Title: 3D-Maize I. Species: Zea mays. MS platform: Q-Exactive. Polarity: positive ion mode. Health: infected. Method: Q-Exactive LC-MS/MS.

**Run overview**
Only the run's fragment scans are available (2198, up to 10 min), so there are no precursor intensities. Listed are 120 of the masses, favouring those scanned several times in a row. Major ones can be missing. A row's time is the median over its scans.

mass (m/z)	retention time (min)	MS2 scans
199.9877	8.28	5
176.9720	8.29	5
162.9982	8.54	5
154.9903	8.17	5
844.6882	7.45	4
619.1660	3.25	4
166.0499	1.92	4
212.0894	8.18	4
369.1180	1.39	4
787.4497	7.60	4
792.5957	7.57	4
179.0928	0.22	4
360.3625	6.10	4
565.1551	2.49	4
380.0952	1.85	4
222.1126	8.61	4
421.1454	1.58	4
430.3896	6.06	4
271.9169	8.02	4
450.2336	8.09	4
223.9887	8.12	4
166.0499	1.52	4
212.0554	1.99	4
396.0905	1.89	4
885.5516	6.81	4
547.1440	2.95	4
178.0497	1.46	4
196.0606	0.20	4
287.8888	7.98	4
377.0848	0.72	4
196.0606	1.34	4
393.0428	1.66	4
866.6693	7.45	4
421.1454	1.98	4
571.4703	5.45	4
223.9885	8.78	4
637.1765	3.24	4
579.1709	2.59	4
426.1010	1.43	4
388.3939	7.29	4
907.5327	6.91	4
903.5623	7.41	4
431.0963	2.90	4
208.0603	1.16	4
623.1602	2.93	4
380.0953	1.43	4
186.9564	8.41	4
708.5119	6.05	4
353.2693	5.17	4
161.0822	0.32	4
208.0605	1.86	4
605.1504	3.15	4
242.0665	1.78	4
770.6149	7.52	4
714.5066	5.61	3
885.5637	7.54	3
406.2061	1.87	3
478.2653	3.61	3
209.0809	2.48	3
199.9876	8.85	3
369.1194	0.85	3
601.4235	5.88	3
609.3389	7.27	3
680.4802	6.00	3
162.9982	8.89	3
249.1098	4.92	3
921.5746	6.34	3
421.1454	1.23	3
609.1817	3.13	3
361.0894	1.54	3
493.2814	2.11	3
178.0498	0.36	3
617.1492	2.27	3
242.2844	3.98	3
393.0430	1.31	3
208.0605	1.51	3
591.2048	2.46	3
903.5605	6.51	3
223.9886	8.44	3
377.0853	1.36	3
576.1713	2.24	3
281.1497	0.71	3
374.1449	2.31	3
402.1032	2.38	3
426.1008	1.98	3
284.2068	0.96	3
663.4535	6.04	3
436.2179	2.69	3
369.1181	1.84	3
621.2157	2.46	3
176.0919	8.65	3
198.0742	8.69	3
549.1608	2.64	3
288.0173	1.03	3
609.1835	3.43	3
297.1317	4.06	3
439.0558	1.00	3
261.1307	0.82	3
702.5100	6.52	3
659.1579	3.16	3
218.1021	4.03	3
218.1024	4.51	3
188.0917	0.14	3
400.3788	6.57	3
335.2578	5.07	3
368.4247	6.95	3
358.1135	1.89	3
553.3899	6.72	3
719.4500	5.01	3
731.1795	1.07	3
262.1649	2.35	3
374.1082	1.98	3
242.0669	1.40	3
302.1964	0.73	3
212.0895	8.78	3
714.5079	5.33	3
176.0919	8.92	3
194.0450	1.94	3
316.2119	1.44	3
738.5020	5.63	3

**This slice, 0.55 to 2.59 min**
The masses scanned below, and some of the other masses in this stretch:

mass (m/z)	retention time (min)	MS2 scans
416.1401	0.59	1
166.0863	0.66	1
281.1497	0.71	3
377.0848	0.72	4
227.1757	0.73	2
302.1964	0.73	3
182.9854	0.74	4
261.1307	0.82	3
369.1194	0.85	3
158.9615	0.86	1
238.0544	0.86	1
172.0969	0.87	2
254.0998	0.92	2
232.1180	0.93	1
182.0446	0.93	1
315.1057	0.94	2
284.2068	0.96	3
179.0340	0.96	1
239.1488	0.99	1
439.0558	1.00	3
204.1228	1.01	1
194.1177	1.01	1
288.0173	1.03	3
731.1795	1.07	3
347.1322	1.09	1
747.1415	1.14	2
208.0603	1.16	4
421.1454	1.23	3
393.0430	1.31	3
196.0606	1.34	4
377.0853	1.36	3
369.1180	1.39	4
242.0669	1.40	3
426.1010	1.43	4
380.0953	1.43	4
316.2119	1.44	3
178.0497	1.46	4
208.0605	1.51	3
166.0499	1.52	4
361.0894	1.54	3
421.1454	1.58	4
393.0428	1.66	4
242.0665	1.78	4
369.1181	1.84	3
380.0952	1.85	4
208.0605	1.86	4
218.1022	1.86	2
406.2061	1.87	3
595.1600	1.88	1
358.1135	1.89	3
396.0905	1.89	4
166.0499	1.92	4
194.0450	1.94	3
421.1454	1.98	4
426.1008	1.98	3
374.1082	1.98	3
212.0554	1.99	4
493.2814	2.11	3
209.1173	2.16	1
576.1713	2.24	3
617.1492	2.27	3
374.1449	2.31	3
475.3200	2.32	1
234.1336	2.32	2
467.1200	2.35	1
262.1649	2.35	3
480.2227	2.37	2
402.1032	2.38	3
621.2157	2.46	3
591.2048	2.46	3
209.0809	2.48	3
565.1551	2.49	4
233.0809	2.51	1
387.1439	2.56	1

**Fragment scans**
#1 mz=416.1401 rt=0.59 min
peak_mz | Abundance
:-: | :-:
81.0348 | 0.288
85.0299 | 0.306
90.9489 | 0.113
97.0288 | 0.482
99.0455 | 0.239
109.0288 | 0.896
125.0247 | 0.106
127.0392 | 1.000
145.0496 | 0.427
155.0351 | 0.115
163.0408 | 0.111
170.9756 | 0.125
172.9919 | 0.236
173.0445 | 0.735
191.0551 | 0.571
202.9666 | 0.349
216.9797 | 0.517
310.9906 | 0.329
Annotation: Likely formula C14H22O13 ([M+NH4]+, ion C14H26NO13+). Estimated probability 0.94. Likely class: Organooxygen compounds.
Peak assignments: 97.0288: C5H5O2+; 109.0288: C6H5O2+; 127.0392: C6H7O3+; 145.0496: C6H9O4+; 155.0351: C7H7O4+; 173.0445: C7H9O5+; 191.0551: C7H11O6+

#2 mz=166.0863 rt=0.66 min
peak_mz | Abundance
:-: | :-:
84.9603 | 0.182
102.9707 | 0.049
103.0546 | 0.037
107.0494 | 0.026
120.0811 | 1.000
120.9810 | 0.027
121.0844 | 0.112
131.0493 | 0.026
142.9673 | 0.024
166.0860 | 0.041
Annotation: Ion formula C9H12NO2+; adduct and structure open. Estimated probability 1.00.
Peak assignments: 120.0811: C8H10N+ loss of CH2O2; 166.0860: C9H12NO2+ precursor

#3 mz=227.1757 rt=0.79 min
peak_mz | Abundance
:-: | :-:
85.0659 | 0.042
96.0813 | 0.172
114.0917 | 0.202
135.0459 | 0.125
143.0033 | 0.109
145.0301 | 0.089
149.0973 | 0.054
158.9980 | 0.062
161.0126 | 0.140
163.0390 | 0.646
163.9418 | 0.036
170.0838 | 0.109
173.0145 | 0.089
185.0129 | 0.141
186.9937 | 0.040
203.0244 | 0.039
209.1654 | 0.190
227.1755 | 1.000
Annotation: Ion formula probably C12H23N2O2+.

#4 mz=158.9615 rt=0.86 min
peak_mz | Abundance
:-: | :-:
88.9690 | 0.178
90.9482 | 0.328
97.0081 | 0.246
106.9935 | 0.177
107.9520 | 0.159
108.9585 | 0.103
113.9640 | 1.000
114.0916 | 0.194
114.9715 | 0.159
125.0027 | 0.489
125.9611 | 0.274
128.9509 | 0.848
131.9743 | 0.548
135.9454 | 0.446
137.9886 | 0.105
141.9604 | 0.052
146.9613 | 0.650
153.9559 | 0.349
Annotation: Likely salt cluster ion. Estimated probability 0.80.

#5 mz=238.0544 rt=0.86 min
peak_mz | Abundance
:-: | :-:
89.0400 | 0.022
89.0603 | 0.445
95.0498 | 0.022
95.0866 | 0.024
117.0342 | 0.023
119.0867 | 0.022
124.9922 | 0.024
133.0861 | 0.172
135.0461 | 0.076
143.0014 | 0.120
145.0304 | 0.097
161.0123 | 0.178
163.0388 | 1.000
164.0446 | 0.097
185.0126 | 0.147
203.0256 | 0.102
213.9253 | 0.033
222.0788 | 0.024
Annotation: Probably not a sample metabolite as such: calcium adduct ion, CaC7H18O4S+. Estimated probability 0.61.

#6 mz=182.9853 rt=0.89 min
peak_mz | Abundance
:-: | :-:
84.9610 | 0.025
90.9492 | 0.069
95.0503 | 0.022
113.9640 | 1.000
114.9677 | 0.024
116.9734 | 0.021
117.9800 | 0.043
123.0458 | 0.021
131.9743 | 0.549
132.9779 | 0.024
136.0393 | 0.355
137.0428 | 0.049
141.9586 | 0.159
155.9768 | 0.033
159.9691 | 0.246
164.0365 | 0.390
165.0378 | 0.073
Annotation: Likely inorganic or metal-containing ion. Estimated probability 0.80.

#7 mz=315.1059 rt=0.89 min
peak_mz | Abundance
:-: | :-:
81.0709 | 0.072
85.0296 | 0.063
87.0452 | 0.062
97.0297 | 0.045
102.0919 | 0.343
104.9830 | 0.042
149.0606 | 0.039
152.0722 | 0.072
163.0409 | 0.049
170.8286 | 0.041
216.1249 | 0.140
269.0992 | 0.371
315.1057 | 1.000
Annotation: Ion formula probably C12H20NaO8+. This spectrum alone may not be enough to confirm it.

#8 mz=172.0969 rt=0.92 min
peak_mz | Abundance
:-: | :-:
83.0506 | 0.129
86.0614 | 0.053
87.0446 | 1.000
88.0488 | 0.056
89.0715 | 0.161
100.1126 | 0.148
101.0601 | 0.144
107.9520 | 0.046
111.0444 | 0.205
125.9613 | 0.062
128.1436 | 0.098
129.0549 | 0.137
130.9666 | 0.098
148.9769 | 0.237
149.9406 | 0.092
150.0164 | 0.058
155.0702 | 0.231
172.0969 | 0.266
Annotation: Ion formula probably C8H14NO3+. Estimated probability 0.80.
Peak assignments: 87.0446: C4H7O2+ loss of C4H7NO; 100.1126: C6H14N+ loss of C2O3; 101.0601: C5H9O2+ loss of C3H5NO; 111.0444: C6H7O2+ loss of C2H7NO; 129.0549: C6H9O3+ loss of C2H5N; 155.0702: C8H11O3+ loss of NH3; 172.0969: C8H14NO3+ precursor

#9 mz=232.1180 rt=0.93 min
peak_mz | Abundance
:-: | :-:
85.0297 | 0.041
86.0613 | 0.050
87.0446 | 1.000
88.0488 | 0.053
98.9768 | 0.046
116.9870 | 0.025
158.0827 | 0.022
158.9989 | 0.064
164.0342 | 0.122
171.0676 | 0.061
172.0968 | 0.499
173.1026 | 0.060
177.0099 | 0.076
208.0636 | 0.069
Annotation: Ion formula probably C10H18NO5+. A better scan would help confirm this. Estimated probability 0.79.
Peak assignments: 87.0446: C4H7O2+ loss of C6H11NO3; 172.0968: C8H14NO3+ loss of C2H4O2
Ranked candidates for C10H17NO5 [M+H]+: 2-[acetyl(2-acetyloxyethyl)amino]ethyl acetate, CC(=O)OCCN(CCOC(C)=O)C(C)=O 0.14; not listed 0.86

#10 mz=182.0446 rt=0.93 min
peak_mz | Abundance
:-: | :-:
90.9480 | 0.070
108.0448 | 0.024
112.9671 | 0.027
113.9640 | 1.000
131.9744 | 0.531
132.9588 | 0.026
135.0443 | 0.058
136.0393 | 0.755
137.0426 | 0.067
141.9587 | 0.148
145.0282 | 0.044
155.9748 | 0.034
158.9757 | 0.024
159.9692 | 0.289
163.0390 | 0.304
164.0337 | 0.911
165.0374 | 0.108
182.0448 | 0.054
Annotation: Ion formula C8H8NO4+; adduct and structure open. A better scan would help confirm this. Some main peaks are unassigned, so the spectrum may be mixed.

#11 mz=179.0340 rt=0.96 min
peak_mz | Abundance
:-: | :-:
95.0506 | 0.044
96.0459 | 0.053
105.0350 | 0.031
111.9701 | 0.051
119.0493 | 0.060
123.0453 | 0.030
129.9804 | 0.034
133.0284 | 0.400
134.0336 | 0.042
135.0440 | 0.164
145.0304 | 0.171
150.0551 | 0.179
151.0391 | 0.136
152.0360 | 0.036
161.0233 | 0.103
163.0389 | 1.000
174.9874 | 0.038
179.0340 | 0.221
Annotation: Likely formula C9H6O4 ([M+H]+, ion C9H7O4+).

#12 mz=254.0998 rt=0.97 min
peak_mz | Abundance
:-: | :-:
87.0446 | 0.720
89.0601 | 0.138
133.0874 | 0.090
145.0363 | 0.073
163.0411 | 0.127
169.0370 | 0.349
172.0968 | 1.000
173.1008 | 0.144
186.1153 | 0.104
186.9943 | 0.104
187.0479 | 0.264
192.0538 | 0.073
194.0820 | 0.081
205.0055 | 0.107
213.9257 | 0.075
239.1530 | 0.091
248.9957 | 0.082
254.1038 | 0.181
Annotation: Likely formula C10H17NO5 ([M+Na]+, ion C10H17NNaO5+). Estimated probability 0.75.
Peak assignments: 87.0446: C4H7O2+ loss of C6H10NNaO3; 89.0601: C4H9O2+ loss of C6H8NNaO3; 172.0968: C8H14NO3+ loss of C2H3NaO2; 194.0820: C10H12NO3+
Ranked candidates for C10H17NO5 [M+Na]+: 2-[acetyl(2-acetyloxyethyl)amino]ethyl acetate, CC(=O)OCCN(CCOC(C)=O)C(C)=O 0.45; not listed 0.55

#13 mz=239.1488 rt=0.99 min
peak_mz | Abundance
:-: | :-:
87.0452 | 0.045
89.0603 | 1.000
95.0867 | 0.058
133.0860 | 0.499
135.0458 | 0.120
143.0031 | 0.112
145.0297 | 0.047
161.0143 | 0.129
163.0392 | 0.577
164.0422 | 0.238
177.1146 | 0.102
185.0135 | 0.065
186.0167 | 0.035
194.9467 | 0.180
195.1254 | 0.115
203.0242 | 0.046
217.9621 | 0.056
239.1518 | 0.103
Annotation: Tentatively pentaethylene glycol, OCCOCCOCCOCCOCCO (C10H22O6, [M+H]+).

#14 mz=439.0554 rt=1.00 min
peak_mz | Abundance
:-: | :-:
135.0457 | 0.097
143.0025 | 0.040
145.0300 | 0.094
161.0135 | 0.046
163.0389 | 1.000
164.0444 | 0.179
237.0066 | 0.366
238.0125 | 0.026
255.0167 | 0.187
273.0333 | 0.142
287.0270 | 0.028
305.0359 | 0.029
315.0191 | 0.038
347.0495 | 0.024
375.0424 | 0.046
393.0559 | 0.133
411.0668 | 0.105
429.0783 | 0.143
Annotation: Probably not a sample metabolite as such: calcium adduct ion, CaC17H19O11+. Estimated probability 0.75.

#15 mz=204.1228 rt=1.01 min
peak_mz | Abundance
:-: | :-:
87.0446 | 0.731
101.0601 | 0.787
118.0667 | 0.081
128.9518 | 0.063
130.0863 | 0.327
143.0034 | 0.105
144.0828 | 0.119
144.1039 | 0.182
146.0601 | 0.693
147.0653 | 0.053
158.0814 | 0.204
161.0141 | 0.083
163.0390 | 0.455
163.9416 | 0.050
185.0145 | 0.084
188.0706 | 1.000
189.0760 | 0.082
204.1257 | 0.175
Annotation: Ion formula probably C9H18NO4+. Some main peaks are unassigned, so the spectrum may be mixed.

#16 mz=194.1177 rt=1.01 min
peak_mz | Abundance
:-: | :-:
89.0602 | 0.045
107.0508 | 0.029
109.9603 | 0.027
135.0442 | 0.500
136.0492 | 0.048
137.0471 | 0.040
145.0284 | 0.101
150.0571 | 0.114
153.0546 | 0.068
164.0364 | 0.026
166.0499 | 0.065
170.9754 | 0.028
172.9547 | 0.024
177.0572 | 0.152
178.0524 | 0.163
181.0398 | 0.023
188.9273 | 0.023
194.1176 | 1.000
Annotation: Ion formula probably C11H16NO2+.

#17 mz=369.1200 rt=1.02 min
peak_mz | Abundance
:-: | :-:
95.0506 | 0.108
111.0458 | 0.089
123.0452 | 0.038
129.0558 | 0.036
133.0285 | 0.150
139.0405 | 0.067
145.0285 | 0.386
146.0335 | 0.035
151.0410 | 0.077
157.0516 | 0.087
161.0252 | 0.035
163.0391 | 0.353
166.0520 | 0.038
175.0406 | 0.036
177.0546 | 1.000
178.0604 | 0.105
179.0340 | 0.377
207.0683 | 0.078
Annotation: Ion formula probably C17H21O9+. A better scan would help confirm this. Estimated probability 0.68.
Peak assignments: 133.0285: C8H5O2+; 145.0285: C9H5O2+; 163.0391: C9H7O3+; 177.0546: C10H9O3+ loss of C7H12O6; 179.0340: C9H7O4+ loss of C8H14O5

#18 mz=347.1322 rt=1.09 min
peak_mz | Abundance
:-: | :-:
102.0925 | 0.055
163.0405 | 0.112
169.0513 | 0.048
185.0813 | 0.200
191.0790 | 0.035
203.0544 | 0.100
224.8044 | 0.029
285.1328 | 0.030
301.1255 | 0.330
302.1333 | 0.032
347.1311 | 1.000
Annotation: Likely formula C13H24O9 ([M+Na]+, ion C13H24NaO9+). Estimated probability 0.87.
Peak assignments: 185.0813: C9H13O4+; 285.1328: C12H22NaO6+ loss of CH2O3; 301.1255: C12H22NaO7+ loss of CH2O2; 347.1311: C13H24NaO9+ precursor

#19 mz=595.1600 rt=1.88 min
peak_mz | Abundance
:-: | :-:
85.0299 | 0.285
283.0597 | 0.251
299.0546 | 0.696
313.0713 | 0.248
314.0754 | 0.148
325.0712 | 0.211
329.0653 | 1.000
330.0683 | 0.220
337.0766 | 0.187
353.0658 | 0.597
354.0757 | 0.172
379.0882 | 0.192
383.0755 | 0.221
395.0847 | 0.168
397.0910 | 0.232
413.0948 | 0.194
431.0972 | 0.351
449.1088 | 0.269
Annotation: Candidate ion formulas, none certain: C26H31N2O12S+, score 0.53. If C26H31N2O12S+: assigned product ions: 449.1088 C21H21O11+, 413.0948 C24H17N2O3S+, 379.0882 C14H19O12+, 337.0766 C12H17O11+. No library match.

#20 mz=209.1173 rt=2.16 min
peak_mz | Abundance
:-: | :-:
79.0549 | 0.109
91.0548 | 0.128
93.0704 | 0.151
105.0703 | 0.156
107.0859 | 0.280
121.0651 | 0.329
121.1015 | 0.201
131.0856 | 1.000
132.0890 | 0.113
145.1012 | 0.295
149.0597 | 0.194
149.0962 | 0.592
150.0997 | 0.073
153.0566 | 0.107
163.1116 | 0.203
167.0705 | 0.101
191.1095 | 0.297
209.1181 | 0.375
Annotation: Ion formula C12H17O3+; adduct and structure open. Estimated probability 1.00.
Peak assignments: 79.0549: C6H7+ loss of C6H10O3; 91.0548: C7H7+ loss of C5H10O3; 93.0704: C7H9+ loss of C5H8O3; 105.0703: C8H9+ loss of C4H8O3; 107.0859: C8H11+ loss of C4H6O3; 121.0651: C8H9O+ loss of C4H8O2; 121.1015: C9H13+ loss of C3H4O3; 131.0856: C10H11+ loss of C2H6O3; 145.1012: C11H13+ loss of CH2O2 + H2O; 149.0597: C9H9O2+ loss of C3H8O; 149.0962: C10H13O+ loss of C2H4O2; 163.1116: C11H15O+ loss of CH2O2; 167.0705: C9H11O3+ loss of C3H6; 209.1181: C12H17O3+ precursor

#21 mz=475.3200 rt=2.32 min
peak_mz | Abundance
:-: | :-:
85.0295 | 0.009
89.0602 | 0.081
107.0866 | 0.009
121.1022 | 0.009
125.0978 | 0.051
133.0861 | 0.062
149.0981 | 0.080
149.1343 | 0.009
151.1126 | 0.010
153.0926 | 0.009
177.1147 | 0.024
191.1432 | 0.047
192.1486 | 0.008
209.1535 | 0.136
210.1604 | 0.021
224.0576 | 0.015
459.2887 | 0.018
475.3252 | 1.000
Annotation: Fragments with one fitting formula: 151.1126 C10H15O+, 133.0861 C6H13O3+, 89.0602 C4H9O2+. No formula scored well. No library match.

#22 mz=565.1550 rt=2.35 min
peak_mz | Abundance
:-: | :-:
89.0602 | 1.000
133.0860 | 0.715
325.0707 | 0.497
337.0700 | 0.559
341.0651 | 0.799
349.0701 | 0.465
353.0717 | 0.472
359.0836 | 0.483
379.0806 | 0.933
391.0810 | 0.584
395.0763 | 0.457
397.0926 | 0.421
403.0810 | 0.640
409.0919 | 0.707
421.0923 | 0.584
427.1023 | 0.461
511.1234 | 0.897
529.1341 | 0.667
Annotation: Likely formula C26H28O14 ([M+H]+, ion C26H29O14+). Estimated probability 0.95.
Peak assignments: 89.0602: C4H9O2+; 133.0860: C6H13O3+; 325.0707: C18H13O6+; 337.0700: C19H13O6+; 341.0651: C18H13O7+; 353.0717: C12H17O12+; 359.0836: C11H19O13+; 397.0926: C21H17O8+ loss of C5H12O6; 403.0810: C23H15O7+; 421.0923: C23H17O8+; 427.1023: C22H19O9+ loss of C4H10O5; 511.1234: C26H23O11+ loss of 3 H2O; 529.1341: C26H25O12+ loss of 2 H2O
Ranked candidates for C26H28O14 [M+H]+: CC1OC(c2c(O)c(C3OCC(O)C(O)C3O)c3oc(-c4ccc(O)c(O)c4)cc(=O)c3c2O)C(O)C(O)C1O 0.12; CC1OC(c2c(O)c(C3OCC(O)C(O)C3O)c(O)c3c(=O)cc(-c4ccc(O)c(O)c4)oc23)C(O)C(O)C1O 0.05; not listed 0.83

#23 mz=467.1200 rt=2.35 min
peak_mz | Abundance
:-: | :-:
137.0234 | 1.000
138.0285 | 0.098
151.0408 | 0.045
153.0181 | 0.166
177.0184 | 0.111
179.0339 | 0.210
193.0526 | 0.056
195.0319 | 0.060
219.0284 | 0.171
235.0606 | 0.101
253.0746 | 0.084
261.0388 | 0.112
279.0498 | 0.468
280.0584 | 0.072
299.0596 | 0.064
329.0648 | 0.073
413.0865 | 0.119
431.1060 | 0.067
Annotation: Likely formula C21H22O12 ([M+H]+, ion C21H23O12+). Estimated probability 0.98.
Peak assignments: 137.0234: C7H5O3+; 153.0181: C7H5O4+; 177.0184: C9H5O4+; 179.0339: C9H7O4+; 219.0284: C11H7O5+; 235.0606: C12H11O5+; 261.0388: C13H9O6+; 279.0498: C13H11O7+ loss of C8H12O5; 413.0865: C21H17O9+ loss of 3 H2O

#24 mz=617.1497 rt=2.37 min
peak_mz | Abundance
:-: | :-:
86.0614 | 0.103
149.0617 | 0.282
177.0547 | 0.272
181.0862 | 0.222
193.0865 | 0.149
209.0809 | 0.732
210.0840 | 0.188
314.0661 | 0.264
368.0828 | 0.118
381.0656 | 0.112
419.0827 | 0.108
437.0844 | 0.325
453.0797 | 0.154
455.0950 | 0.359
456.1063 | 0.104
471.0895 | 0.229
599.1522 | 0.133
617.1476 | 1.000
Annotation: Likely formula C27H30O15 ([M+Na]+, ion C27H30NaO15+). Estimated probability 0.95.
Peak assignments: 177.0547: C10H9O3+; 181.0862: C10H13O3+; 193.0865: C11H13O3+; 209.0809: C11H13O4+; 419.0827: C16H19O13+ loss of C11H11NaO2; 437.0844: C21H18NaO9+ loss of C6H12O6; 453.0797: C21H18NaO10+ loss of C6H12O5; 455.0950: C21H20NaO10+ loss of C6H10O5; 456.1063: C23H20O10+•; 471.0895: C21H20NaO11+ loss of C6H10O4; 617.1476: C27H30NaO15+ precursor

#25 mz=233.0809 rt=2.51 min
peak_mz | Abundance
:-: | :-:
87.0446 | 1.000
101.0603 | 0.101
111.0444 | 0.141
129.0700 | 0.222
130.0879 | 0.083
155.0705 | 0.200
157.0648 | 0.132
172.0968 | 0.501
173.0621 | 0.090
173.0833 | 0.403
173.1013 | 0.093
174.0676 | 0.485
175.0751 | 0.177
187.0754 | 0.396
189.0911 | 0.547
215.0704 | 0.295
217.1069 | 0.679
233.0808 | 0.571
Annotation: Ion formula C13H13O4+; adduct and structure open. Estimated probability 0.99.
Peak assignments: 87.0446: C4H7O2+ loss of C9H6O2; 101.0603: C5H9O2+ loss of C8H4O2; 111.0444: C6H7O2+ loss of C7H6O2; 129.0700: C10H9+ loss of C3H4O4; 157.0648: C11H9O+ loss of C2H4O3; 174.0676: C11H10O2+•; 175.0751: C11H11O2+ loss of C2H2O2; 187.0754: C12H11O2+ loss of CH2O2; 189.0911: C12H13O2+ loss of CO2; 215.0704: C13H11O3+ loss of H2O; 233.0808: C13H13O4+ precursor

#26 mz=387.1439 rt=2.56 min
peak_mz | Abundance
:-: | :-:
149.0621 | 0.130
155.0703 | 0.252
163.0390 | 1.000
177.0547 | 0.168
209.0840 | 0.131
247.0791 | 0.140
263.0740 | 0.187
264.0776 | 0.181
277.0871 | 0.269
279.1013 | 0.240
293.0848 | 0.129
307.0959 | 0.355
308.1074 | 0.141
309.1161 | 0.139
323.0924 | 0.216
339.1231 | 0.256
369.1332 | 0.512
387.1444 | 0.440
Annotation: Likely formula C21H22O7 ([M+H]+, ion C21H23O7+). Estimated probability 0.73.
Peak assignments: 155.0703: C8H11O3+; 163.0390: C9H7O3+; 177.0547: C10H9O3+; 264.0776: C17H12O3+•; 277.0871: C18H13O3+; 279.1013: C18H15O3+ loss of C3H8O4; 307.0959: C19H15O4+; 323.0924: C19H15O5+; 339.1231: C20H19O5+ loss of CH4O2; 369.1332: C21H21O6+ loss of H2O; 387.1444: C21H23O7+ precursor

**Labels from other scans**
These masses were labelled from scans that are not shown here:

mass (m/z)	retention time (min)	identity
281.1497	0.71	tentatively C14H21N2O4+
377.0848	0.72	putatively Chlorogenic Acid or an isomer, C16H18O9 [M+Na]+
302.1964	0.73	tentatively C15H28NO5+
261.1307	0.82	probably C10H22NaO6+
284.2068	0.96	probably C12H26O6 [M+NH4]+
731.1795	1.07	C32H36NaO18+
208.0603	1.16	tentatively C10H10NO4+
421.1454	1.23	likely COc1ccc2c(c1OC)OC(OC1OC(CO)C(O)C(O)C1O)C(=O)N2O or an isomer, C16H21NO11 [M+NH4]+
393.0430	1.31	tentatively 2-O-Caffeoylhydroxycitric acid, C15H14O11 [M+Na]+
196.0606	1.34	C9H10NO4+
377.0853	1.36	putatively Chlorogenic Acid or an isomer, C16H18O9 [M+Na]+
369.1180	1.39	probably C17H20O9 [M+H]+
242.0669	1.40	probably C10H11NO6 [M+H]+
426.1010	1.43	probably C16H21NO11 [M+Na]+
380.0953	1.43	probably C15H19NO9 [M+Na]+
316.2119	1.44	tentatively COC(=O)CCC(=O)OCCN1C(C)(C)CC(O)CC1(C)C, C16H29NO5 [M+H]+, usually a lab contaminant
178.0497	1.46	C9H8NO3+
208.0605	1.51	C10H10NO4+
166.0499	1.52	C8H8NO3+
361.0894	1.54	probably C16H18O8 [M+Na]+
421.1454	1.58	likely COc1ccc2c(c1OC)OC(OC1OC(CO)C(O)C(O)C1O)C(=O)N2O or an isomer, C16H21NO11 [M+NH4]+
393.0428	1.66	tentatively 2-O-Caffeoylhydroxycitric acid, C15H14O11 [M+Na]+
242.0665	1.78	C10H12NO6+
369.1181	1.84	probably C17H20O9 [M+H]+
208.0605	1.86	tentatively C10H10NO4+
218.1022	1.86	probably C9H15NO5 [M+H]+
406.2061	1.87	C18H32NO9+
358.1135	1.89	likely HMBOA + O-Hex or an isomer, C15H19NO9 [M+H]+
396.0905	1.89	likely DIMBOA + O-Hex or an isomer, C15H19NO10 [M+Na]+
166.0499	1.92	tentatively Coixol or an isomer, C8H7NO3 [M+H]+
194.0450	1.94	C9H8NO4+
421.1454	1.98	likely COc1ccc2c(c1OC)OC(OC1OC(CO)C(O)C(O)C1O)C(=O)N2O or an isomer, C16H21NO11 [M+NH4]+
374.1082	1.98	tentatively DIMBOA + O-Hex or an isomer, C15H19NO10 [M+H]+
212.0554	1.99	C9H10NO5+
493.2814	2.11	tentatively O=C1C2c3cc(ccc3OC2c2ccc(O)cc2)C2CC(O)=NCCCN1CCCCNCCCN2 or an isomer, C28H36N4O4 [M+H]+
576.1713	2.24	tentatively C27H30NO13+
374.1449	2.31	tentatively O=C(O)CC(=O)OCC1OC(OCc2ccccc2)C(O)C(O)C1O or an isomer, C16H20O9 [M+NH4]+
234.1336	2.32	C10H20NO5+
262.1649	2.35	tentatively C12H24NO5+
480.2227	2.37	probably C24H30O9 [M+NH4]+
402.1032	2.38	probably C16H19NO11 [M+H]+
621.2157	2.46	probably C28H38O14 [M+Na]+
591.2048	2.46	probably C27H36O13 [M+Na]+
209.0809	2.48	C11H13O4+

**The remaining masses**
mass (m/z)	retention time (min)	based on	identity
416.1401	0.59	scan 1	probably C14H22O13 [M+NH4]+
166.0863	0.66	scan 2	C9H12NO2+
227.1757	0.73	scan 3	tentatively C12H23N2O2+
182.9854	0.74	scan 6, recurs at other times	probably an inorganic or metal-containing ion (perhaps background, or a peak's tail)
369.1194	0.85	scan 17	tentatively C17H21O9+
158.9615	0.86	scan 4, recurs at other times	probably a salt cluster ion (perhaps background, or a peak's tail)
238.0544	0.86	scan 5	probably a calcium adduct ion
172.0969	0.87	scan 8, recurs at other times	tentatively C8H14NO3+ (perhaps background, or a peak's tail)
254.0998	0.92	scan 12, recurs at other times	probably C10H17NO5 [M+Na]+ (perhaps background, or a peak's tail)
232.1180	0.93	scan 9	tentatively C10H18NO5+
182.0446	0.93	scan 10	probably C8H8NO4+ (the spectrum may be mixed)
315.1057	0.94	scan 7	tentatively C12H20NaO8+
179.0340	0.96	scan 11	probably C9H6O4 [M+H]+
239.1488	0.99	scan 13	tentatively pentaethylene glycol, C10H22O6 [M+H]+, usually a lab contaminant
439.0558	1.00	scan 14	probably a calcium adduct ion
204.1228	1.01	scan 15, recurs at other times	tentatively C9H18NO4+ (the spectrum may be mixed) (perhaps background, or a peak's tail)
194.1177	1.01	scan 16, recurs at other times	tentatively C11H16NO2+ (perhaps background, or a peak's tail)
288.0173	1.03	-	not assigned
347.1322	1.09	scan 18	probably C13H24O9 [M+Na]+
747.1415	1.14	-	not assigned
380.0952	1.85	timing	probably [M+Na]+ of the molecule that gives 358.1135 (likely HMBOA + O-Hex or an isomer)
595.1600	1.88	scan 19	not assigned
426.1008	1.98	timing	probably [M+Na]+ of the molecule that gives 421.1454 (C16H21NO11)
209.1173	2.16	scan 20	C12H17O3+
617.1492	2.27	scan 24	probably C27H30O15 [M+Na]+
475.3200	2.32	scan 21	not assigned
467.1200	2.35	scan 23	probably C21H22O12 [M+H]+
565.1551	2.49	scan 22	probably C26H28O14 [M+H]+
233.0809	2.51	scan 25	C13H13O4+
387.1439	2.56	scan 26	probably C21H22O7 [M+H]+

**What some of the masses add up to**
- At 1.89 min, 2 masses probably come from one molecule, likely HMBOA + O-Hex or an isomer (C15H19NO9): 358.1135 [M+H]+ and 380.0952 [M+Na]+.
- At 1.98 min, 2 masses probably come from one molecule, likely COc1ccc2c(c1OC)OC(OC1OC(CO)C(O)C(O)C1O)C(=O)N2O or an isomer (C16H21NO11): 421.1454 [M+NH4]+ and 426.1008 [M+Na]+.